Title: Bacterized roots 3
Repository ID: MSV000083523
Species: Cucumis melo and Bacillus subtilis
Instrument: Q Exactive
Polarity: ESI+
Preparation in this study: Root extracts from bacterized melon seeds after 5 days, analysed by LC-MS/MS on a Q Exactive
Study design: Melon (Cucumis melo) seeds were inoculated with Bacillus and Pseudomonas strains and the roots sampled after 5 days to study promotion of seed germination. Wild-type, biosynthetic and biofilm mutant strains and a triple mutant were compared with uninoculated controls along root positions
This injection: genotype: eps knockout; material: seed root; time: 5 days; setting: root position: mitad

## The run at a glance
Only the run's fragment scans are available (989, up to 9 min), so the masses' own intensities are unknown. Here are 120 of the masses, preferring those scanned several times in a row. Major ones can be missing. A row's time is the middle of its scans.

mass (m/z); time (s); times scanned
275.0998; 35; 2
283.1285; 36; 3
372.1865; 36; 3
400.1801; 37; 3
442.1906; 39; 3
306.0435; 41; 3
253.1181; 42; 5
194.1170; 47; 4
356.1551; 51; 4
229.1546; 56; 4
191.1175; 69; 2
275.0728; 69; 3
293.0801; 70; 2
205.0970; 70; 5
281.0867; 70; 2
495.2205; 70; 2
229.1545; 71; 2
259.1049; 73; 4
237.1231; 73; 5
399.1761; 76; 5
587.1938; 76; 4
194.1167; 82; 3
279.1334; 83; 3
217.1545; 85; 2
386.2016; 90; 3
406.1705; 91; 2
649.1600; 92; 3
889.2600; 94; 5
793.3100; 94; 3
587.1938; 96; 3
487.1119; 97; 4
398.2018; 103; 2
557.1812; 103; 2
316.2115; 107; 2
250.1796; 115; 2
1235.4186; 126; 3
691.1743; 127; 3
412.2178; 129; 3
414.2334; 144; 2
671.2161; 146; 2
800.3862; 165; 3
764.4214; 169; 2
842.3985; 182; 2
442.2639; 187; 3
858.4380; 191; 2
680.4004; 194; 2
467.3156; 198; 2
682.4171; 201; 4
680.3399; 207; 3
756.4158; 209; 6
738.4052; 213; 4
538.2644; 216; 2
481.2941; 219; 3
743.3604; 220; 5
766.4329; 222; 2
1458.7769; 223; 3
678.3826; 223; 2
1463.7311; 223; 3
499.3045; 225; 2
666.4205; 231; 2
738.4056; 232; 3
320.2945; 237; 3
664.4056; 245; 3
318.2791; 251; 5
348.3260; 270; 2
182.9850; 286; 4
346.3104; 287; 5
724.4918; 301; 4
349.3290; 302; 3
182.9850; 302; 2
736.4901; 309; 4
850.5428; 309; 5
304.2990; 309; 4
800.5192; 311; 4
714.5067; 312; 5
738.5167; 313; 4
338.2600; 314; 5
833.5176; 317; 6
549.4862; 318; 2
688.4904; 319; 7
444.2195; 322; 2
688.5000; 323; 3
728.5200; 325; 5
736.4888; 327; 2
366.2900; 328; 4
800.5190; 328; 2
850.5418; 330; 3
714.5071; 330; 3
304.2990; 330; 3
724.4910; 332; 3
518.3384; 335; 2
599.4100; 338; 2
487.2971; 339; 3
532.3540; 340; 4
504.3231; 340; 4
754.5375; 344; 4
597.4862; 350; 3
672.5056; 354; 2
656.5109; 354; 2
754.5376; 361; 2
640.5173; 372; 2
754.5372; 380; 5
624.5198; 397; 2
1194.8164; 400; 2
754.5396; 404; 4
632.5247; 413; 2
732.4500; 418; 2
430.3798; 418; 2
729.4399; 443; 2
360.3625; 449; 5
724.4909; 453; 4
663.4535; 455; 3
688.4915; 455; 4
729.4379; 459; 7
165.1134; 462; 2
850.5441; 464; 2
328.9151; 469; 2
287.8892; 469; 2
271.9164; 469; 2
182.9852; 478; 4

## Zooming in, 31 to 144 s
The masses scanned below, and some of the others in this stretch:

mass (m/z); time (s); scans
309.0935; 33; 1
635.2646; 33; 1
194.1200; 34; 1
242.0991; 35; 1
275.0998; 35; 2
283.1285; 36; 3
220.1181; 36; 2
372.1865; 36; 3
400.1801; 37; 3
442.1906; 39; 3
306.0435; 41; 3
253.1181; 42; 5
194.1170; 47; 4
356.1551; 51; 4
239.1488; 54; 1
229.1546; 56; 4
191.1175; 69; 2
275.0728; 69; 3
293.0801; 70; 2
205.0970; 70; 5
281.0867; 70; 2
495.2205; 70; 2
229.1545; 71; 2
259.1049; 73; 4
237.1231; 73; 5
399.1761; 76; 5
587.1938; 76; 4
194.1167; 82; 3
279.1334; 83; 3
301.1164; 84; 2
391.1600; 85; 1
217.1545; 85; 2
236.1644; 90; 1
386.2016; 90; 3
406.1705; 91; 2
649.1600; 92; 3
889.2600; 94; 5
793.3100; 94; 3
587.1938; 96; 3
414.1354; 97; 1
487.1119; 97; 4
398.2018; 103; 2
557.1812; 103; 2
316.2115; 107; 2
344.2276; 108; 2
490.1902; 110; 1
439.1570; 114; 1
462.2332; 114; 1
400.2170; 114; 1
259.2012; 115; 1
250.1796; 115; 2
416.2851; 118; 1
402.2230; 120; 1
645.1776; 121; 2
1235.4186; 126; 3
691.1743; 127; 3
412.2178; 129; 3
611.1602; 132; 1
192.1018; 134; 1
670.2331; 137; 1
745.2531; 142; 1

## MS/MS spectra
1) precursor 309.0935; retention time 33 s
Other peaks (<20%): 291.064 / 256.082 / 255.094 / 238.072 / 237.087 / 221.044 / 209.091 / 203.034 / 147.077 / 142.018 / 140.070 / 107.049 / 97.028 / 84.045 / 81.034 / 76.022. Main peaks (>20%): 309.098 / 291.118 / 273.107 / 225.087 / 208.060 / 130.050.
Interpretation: By mass alone: 130.050 C5H8NO3+, 97.028 C5H5O2+, 84.045 C4H6NO+, 81.034 C5H5O+. No formula scored well. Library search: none.

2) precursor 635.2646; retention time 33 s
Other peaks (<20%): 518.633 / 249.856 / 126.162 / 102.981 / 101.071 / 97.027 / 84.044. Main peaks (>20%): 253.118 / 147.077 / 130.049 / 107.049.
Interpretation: By mass alone: 147.077 C5H11N2O3+, 130.049 C5H8NO3+, 107.049 C7H7O+, 84.044 C4H6NO+. No formula scored well. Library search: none.

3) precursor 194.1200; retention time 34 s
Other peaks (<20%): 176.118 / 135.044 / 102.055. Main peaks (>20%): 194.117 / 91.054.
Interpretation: C11H16NO2+; most likely C11H15NO2 as [M+H]+. No structure assigned. Confidence 0.88.
Peak assignments: 91.054 C7H7+ (C4H9NO2 lost) | 102.055 C4H8NO2+ (C7H8 lost) | 135.044 C8H7O2+ (C3H9N lost) | 194.117 C11H16NO2+ precursor

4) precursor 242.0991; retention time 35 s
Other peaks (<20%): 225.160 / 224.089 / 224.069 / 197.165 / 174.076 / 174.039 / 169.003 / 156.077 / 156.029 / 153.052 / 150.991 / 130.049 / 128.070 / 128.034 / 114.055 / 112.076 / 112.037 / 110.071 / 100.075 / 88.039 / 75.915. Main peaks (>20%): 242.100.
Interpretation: The ion is C9H17NNaO5+. Confidence 0.97.
Peak assignments: 88.039 C3H6NO2+ (C6H11NaO3 lost) | 100.075 C5H10NO+ (C4H7NaO4 lost) | 112.037 C3H7NNaO2+ (C6H10O3 lost) | 112.076 C6H10NO+ (C3H7NaO4 lost) | 114.055 C5H8NO2+ (C4H9NaO3 lost) | 128.034 C5H6NO3+ | 128.070 C6H10NO2+ (C3H7NaO3 lost) | 130.049 C5H8NO3+ (C4H9NaO2 lost) | 153.052 C6H10NaO3+ (C3H7NO2 lost) | 174.076 C7H12NO4+ (C2H5NaO lost) | 224.089 C9H15NNaO4+ (H2O lost) | 242.100 C9H17NNaO5+ precursor

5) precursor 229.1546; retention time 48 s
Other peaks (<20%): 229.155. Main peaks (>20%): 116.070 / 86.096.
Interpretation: Tentatively H-Ile-Pro-OH, CCC(C)C(N)C(=O)N1CCCC1C(=O)O or a related isomer (C11H20N2O3, [M+H]+). Confidence 0.53. Likely class: Carboxylic acids and derivatives.
Peak assignments: 86.096 C5H12N+ (C6H9NO3 lost) | 116.070 C5H10NO2+ (C6H11NO lost) | 229.155 C11H21N2O3+ precursor
Possible structures for C11H20N2O3 [M+H]+ (probability): H-Ile-Pro-OH, CCC(C)C(N)C(=O)N1CCCC1C(=O)O (0.38) | Leucylproline, CC(C)CC(N)C(=O)N1CCCC1C(=O)O (0.26) | not listed (0.36)

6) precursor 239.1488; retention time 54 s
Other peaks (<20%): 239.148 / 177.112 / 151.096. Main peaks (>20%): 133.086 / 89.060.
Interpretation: [M+H]+ of C10H22O6, probably pentaethylene glycol, OCCOCCOCCOCCOCCO. Confidence 0.90. Likely class: Organooxygen compounds.
Peak assignments: 89.060 C4H9O2+ from *CCOCCO | 133.086 C6H13O3+ from *CCOCCOCCO | 177.112 C8H17O4+ from *CCOCCOCCOCCO | 239.148 C10H23O6+ precursor
Possible structures for C10H22O6 [M+H]+ (probability): pentaethylene glycol, OCCOCCOCCOCCOCCO (0.90) | not listed (0.10)

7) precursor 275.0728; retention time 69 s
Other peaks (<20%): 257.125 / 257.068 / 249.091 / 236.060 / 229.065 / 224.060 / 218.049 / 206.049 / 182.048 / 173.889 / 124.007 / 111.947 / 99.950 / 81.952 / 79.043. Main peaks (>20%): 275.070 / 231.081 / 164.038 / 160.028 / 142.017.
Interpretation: Probably not a sample metabolite as such: calcium adduct ion, CaC15H13N3+. Confidence 0.51.

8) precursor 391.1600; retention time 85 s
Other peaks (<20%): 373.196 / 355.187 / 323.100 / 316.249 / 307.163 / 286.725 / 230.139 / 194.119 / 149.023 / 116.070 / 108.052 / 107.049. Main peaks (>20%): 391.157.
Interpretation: By mass alone: 116.070 C5H10NO2+, 107.049 C7H7O+. No formula scored well. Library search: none.

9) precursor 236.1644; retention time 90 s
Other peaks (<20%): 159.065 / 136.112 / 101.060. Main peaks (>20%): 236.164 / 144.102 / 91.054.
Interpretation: C14H22NO2+; most likely C14H22NO2 as [M]+. No structure assigned. Confidence 0.71.
Peak assignments: 91.054 C7H7+ (C7H15NO2 lost) | 101.060 C5H9O2+ (C9H13N lost) | 136.112 C9H14N+ (C5H8O2 lost) | 144.102 C7H14NO2+ (C7H8 lost) | 236.164 C14H22NO2+ precursor
Possible structures for C14H22NO2 [M]+ (probability): C[N+](C)(CCCCC(=O)O)Cc1ccccc1 (in silico) (0.17) | not listed (0.83)

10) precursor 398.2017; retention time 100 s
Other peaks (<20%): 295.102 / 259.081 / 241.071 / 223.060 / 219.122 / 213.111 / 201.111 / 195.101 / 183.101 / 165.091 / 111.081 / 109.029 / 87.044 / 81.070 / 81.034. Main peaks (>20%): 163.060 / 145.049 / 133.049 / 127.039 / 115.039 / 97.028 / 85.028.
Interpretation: Tentatively C=C(C)CCOC1OC(COC2OCC(O)C(O)C2O)C(O)C(O)C1O or a related isomer (C16H28O10, [M+NH4]+). Confidence 0.52. Likely class: Fatty Acyls.
Peak assignments: 81.034 C5H5O+ | 81.070 C6H9+ | 85.028 C4H5O2+ | 87.044 C4H7O2+ | 97.028 C5H5O2+ | 109.029 C6H5O2+ | 111.081 C7H11O+ | 115.039 C5H7O3+ | 127.039 C6H7O3+ | 133.049 C5H9O4+ | 145.049 C6H9O4+ | 163.060 C6H11O5+ | 165.091 C10H13O2+ | 183.101 C10H15O3+ | 195.101 C11H15O3+ | 201.111 C10H17O4+ (C6H15NO6 lost) | 213.111 C11H17O4+ | 219.122 C10H19O5+ (C6H13NO5 lost) | 295.102 C11H19O9+ (C5H13NO lost)
Possible structures for C16H28O10 [M+NH4]+ (probability): C=C(C)CCOC1OC(COC2OCC(O)C(O)C2O)C(O)C(O)C1O (0.08) | C=C(C)CCOC1OC(COC2OC(CO)C(O)C2O)C(O)C(O)C1O (0.05) | CCC=CCOC1OC(COC2OCC(O)C(O)C2O)C(O)C(O)C1O (0.05) | not listed (0.82)

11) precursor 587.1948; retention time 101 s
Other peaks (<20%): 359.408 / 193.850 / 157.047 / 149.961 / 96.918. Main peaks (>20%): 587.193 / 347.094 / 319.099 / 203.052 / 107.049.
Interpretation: C24H36NaO15+; most likely C24H36O15 as [M+Na]+. No structure assigned. Confidence 0.89. Likely class: Organooxygen compounds. This scan alone may not settle the call.
Peak assignments: 107.049 C7H7O+ | 157.047 C5H10NaO4+ | 203.052 C6H12NaO6+ | 319.099 C11H20NaO9+ | 347.094 C12H20NaO10+ | 587.193 C24H36NaO15+ precursor

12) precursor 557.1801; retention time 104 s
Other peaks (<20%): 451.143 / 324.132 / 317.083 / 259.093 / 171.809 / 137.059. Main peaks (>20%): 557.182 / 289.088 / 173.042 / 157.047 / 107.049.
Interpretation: Candidate ion formulas, none certain: C27H34NaO9S+ 0.28. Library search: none.

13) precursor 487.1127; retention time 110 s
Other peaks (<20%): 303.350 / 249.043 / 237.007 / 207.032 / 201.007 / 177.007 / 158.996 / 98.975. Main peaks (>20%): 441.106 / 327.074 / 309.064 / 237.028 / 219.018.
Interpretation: Likely metal adduct ion. Confidence 0.55.

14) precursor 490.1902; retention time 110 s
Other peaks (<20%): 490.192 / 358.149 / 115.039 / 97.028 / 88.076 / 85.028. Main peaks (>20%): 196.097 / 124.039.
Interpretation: The ion is C21H32NO12+. Confidence 0.99. Likely class: Pyridines and derivatives.
Peak assignments: 85.028 C4H5O2+ | 88.076 C4H10NO+ | 124.039 C6H6NO2+ | 196.097 C10H14NO3+ | 358.149 C16H24NO8+ (C5H8O4 lost) | 490.192 C21H32NO12+ precursor

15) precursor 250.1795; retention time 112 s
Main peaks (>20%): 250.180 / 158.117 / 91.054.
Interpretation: C15H24NO2+; most likely C15H23NO2 as [M+H]+. No structure assigned. Confidence 0.94.
Peak assignments: 91.054 C7H7+ (C8H17NO2 lost) | 158.117 C8H16NO2+ (C7H8 lost) | 250.180 C15H24NO2+ precursor
Possible structures for C15H23NO2 [M+H]+ (probability): 1-phenylmethoxy-3-piperidin-1-ylpropan-2-ol, OC(COCc1ccccc1)CN1CCCCC1 (0.07) | [1-(2-phenylmethoxyethyl)piperidin-4-yl]methanol, OCC1CCN(CCOCc2ccccc2)CC1 (0.03) | not listed (0.90)

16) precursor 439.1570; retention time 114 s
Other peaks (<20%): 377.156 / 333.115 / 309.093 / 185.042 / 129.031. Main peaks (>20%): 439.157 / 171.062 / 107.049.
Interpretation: C19H28NaO10+; most likely C19H28O10 as [M+Na]+. No structure assigned. Confidence 1.00. Likely class: Organooxygen compounds.
Peak assignments: 107.049 C7H7O+ | 129.031 C7H6NaO+ | 171.062 C6H12NaO4+ | 185.042 C6H10NaO5+ | 309.093 C13H18NaO7+ (C6H10O3 lost) | 333.115 C12H22NaO9+ (C7H6O lost) | 439.157 C19H28NaO10+ precursor

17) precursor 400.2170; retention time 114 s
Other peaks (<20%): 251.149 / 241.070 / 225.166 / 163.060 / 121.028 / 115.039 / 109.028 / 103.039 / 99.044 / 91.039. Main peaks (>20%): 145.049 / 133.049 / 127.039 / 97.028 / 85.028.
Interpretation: C16H34NO10+; most likely C16H30O10 as [M+NH4]+. No structure assigned. Confidence 1.00. Likely class: Fatty Acyls.
Peak assignments: 85.028 C4H5O2+ | 91.039 C3H7O3+ | 97.028 C5H5O2+ | 109.028 C6H5O2+ | 115.039 C5H7O3+ | 121.028 C7H5O2+ | 127.039 C6H7O3+ | 133.049 C5H9O4+ | 145.049 C6H9O4+ | 163.060 C6H11O5+
Possible structures for C16H30O10 [M+NH4]+ (probability): CC(C)CCOC1OC(COC2OCC(O)C(O)C2O)C(O)C(O)C1O (0.13) | CCCCCOC1OC(COC2OCC(O)C(O)C2O)C(O)C(O)C1O (in silico) (0.07) | not listed (0.80)

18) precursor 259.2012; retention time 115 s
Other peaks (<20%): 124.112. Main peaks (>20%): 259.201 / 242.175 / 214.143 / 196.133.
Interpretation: The ion is C13H27N2O3+. Confidence 0.99.
Peak assignments: 196.133 C11H18NO2+ | 214.143 C11H20NO3+ (C2H7N lost) | 242.175 C13H24NO3+ (NH3 lost) | 259.201 C13H27N2O3+ precursor

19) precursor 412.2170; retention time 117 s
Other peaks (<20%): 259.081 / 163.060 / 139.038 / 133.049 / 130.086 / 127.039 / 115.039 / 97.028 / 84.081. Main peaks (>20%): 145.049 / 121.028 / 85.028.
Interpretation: Tentatively 3-Hexenylvicianoside, CCC=CCCOC1OC(COC2OCC(O)C(O)C2O)C(O)C(O)C1O or a related isomer (C17H30O10, [M+NH4]+). Confidence 0.61.
Peak assignments: 85.028 C4H5O2+ | 97.028 C5H5O2+ | 115.039 C5H7O3+ | 121.028 C7H5O2+ | 127.039 C6H7O3+ | 133.049 C5H9O4+ | 145.049 C6H9O4+ | 163.060 C6H11O5+

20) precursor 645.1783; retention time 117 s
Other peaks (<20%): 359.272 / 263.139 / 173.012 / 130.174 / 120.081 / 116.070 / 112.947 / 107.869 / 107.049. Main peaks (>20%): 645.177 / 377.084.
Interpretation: By mass alone: 120.081 C8H10N+, 116.070 C5H10NO2+, 107.049 C7H7O+. Often a marker: 120.081 (phenylalanine immonium); isomers are possible. No formula scored well. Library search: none.

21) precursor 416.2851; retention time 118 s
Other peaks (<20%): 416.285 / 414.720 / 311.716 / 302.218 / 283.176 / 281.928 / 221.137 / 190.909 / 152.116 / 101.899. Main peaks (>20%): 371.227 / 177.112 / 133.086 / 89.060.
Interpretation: C18H42NO9+; most likely C18H38O9 as [M+NH4]+. No structure assigned. Confidence 0.83. Likely class: Organooxygen compounds.
Peak assignments: 89.060 C4H9O2+ | 133.086 C6H13O3+ | 177.112 C8H17O4+ | 221.137 C10H21O5+ | 283.176 C12H27O7+ (C6H15NO2 lost) | 371.227 C16H35O9+ (C2H7N lost) | 416.285 C18H42NO9+ precursor
Possible structures for C18H38O9 [M+NH4]+ (probability): 3,6,9,12,15,18,21,24-octaoxahexacosan-1-ol, CCOCCOCCOCCOCCOCCOCCOCCOCCO (0.41) | not listed (0.59)

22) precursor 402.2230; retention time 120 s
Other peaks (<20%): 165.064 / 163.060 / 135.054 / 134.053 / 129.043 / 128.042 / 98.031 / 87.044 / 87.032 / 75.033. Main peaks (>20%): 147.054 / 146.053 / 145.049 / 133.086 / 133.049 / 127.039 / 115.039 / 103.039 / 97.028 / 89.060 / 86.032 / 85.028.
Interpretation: By mass alone: 133.086 C6H13O3+, 127.039 C6H7O3+, 115.039 C5H7O3+, 103.039 C4H7O3+, 97.028 C5H5O2+, 89.060 C4H9O2+, 87.044 C4H7O2+, 85.028 C4H5O2+. Often a marker: 133.086 (polyethylene glycol unit), 89.060 (polyethylene glycol unit); isomers are possible. No formula scored well. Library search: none.

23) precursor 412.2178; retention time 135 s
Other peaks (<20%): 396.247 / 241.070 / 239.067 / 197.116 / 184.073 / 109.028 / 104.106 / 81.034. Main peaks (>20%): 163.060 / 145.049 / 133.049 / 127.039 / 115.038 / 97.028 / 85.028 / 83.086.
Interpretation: Likely 3-Hexenylvicianoside, CCC=CCCOC1OC(COC2OCC(O)C(O)C2O)C(O)C(O)C1O or a close isomer (C17H30O10, [M+NH4]+). Confidence 0.75. Likely class: Fatty Acyls.
Peak assignments: 81.034 C5H5O+ | 83.086 C6H11+ | 85.028 C4H5O2+ | 97.028 C5H5O2+ | 109.028 C6H5O2+ | 115.038 C5H7O3+ | 127.039 C6H7O3+ | 133.049 C5H9O4+ | 145.049 C6H9O4+ | 163.060 C6H11O5+ | 197.116 C11H17O3+
Possible structures for C17H30O10 [M+NH4]+ (probability): 3-Hexenylvicianoside, CCC=CCCOC1OC(COC2OCC(O)C(O)C2O)C(O)C(O)C1O (0.40) | CCC=CCCOC1OC(COC2OC(CO)C(O)C2O)C(O)C(O)C1O (0.09) | CCC=CCCOC1OC(COC2OCC(O)(CO)C2O)C(O)C(O)C1O (0.04) | not listed (0.47)

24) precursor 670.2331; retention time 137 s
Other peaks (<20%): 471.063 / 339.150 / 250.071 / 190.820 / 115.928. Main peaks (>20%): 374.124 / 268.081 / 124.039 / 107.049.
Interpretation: Best ion formula, uncertain: C30H40NO16+. Confidence 0.50.
Peak assignments: 107.049 C7H7O+ | 124.039 C6H6NO2+ | 268.081 C12H14NO6+ | 374.124 C19H20NO7+

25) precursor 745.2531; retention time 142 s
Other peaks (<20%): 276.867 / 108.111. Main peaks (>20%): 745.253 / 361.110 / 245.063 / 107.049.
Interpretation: Candidate ion formulas, none certain: C31H46NaO19+ 0.59. Top candidate: [M+Na]+ of C31H46O19. If C31H46NaO19+: fragments: 361.110 C13H22NaO10+, 245.063 C8H14NaO7+, 107.049 C7H7O+. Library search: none.

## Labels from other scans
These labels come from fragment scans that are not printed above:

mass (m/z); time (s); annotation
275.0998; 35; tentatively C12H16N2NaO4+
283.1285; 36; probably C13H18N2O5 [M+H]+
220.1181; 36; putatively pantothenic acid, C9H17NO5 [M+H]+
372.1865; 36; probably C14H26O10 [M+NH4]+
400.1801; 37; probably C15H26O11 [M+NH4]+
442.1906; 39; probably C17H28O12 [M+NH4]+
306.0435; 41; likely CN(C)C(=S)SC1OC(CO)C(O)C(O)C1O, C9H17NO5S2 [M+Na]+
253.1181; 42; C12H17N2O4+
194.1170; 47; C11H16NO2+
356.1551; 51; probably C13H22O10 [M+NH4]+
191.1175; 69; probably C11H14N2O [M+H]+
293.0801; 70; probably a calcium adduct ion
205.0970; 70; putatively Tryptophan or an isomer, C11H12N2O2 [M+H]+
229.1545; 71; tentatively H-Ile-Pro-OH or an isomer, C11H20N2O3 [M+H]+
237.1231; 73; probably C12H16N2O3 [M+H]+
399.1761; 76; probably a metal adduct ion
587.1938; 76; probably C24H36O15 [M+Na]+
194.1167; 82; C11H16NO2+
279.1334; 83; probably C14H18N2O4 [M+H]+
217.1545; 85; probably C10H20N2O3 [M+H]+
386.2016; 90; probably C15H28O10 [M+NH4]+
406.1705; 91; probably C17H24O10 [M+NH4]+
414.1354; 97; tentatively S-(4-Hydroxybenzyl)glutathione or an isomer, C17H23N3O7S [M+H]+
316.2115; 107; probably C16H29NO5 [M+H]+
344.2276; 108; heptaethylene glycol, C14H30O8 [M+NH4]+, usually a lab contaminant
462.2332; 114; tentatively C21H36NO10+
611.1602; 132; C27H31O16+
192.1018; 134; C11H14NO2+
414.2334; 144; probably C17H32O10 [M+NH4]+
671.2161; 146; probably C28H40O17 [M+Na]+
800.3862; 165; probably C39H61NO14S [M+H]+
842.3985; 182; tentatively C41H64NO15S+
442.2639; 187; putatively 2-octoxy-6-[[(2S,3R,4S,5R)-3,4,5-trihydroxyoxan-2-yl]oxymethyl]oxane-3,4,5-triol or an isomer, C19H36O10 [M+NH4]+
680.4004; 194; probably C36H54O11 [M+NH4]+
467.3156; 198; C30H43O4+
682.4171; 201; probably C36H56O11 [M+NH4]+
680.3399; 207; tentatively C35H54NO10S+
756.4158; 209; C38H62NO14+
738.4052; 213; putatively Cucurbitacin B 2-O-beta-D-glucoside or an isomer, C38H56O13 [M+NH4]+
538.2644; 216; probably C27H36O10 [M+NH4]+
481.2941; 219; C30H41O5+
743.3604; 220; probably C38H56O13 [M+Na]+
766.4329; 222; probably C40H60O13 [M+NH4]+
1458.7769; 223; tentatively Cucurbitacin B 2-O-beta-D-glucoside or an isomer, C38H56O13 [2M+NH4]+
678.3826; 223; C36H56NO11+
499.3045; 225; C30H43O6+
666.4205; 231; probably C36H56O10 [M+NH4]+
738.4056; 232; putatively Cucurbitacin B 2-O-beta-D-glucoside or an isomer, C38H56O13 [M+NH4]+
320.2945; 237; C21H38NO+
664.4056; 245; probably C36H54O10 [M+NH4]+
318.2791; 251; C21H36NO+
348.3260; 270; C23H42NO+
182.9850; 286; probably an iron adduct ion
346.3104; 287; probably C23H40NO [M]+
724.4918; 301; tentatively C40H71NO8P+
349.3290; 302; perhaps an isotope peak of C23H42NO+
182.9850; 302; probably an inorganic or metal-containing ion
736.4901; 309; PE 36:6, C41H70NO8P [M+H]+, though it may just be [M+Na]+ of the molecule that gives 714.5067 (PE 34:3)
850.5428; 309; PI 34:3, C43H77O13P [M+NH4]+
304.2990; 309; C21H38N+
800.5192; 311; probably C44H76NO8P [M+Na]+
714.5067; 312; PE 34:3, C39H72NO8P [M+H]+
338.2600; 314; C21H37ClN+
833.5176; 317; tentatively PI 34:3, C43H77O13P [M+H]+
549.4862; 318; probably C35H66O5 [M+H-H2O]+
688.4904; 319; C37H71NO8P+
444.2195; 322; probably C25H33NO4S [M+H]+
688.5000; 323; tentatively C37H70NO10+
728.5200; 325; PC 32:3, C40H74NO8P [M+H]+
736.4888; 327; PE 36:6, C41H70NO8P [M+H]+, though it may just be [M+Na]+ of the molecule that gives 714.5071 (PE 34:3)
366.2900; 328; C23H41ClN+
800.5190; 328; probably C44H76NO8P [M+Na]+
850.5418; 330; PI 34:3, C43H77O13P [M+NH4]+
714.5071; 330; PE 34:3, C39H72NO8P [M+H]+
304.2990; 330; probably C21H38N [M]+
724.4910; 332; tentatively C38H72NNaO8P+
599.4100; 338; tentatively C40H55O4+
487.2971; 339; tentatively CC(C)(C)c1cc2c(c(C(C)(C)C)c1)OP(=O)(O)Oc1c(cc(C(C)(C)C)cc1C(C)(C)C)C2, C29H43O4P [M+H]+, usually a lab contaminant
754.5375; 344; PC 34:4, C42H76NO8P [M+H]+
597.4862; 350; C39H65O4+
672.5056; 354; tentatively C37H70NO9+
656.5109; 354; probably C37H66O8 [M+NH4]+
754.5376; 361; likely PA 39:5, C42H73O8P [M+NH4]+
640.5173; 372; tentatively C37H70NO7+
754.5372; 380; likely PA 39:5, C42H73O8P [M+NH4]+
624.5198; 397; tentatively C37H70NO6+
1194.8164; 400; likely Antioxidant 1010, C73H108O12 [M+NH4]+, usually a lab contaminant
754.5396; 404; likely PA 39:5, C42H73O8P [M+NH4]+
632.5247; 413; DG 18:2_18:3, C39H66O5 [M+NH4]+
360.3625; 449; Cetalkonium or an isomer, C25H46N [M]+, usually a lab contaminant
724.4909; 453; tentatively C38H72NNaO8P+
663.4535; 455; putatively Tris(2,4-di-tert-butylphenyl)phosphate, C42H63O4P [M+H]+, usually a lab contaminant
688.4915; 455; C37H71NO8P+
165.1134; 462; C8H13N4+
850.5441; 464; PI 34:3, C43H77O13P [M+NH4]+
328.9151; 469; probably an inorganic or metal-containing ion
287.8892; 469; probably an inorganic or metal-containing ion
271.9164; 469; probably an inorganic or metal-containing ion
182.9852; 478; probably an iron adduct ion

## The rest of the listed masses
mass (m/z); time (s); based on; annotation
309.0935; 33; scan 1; unknown
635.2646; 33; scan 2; unknown
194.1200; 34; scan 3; probably C11H15NO2 [M+H]+
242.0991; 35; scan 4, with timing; probably [M+Na]+ of the molecule that gives 220.1181 (putatively pantothenic acid)
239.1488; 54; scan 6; likely pentaethylene glycol, C10H22O6 [M+H]+, usually a lab contaminant
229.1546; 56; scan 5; tentatively H-Ile-Pro-OH or an isomer, C11H20N2O3 [M+H]+
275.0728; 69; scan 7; probably a calcium adduct ion
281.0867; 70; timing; probably [M+2Na-H]+ of the molecule that gives 237.1231 (C12H16N2O3)
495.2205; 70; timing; probably [2M+Na]+ of the molecule that gives 237.1231 (C12H16N2O3)
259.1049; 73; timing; probably [M+Na]+ of the molecule that gives 237.1231 (C12H16N2O3)
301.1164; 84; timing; probably [M+Na]+ of the molecule that gives 279.1334 (C14H18N2O4)
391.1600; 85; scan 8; unknown
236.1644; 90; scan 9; probably C14H22NO2 [M]+
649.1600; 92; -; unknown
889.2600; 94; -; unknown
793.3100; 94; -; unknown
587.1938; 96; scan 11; probably C24H36O15 [M+Na]+
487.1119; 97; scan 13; probably a metal adduct ion
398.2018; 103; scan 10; tentatively C=C(C)CCOC1OC(COC2OCC(O)C(O)C2O)C(O)C(O)C1O or an isomer, C16H28O10 [M+NH4]+
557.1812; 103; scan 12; unknown
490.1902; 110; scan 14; C21H32NO12+
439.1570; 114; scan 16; probably C19H28O10 [M+Na]+
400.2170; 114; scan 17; probably C16H30O10 [M+NH4]+
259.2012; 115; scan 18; C13H27N2O3+
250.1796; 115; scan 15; probably C15H23NO2 [M+H]+
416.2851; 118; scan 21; probably C18H38O9 [M+NH4]+
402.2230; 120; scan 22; unknown
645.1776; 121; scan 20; unknown
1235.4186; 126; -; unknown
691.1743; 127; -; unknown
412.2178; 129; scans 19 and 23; likely 3-Hexenylvicianoside or an isomer, C17H30O10 [M+NH4]+
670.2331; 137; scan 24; tentatively C30H40NO16+
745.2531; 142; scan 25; unknown
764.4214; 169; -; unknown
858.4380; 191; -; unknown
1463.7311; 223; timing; probably [2M+Na]+ of the molecule that gives 1458.7769 (tentatively Cucurbitacin B 2-O-beta-D-glucoside or an isomer)
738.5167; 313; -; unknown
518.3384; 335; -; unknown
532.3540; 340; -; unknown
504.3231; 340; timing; probably [M+NH4]+ of the molecule that gives 487.2971 (C29H43O4P), usually a lab contaminant
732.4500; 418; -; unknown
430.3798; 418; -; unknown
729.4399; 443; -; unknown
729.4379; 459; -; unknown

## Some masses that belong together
- At 36 s, 2 masses probably come from one molecule, putatively pantothenic acid (C9H17NO5): 220.1181 [M+H]+ and 242.0991 [M+Na]+.
- At 73 s, 4 masses probably come from one molecule, C12H16N2O3: 237.1231 [M+H]+, 259.1049 [M+Na]+, 281.0867 [M+2Na-H]+ and 495.2205 [2M+Na]+.
- At 83 s, 2 masses probably come from one molecule, C14H18N2O4: 279.1334 [M+H]+ and 301.1164 [M+Na]+.
- At 223 s, 2 masses probably come from one molecule, tentatively Cucurbitacin B 2-O-beta-D-glucoside or an isomer (C38H56O13): 1458.7769 [2M+NH4]+ and 1463.7311 [2M+Na]+.
- At 339 s, 2 masses probably come from one molecule, tentatively CC(C)(C)c1cc2c(c(C(C)(C)C)c1)OP(=O)(O)Oc1c(cc(C(C)(C)C)cc1C(C)(C)C)C2 (C29H43O4P), usually a lab contaminant: 487.2971 [M+H]+ and 504.3231 [M+NH4]+.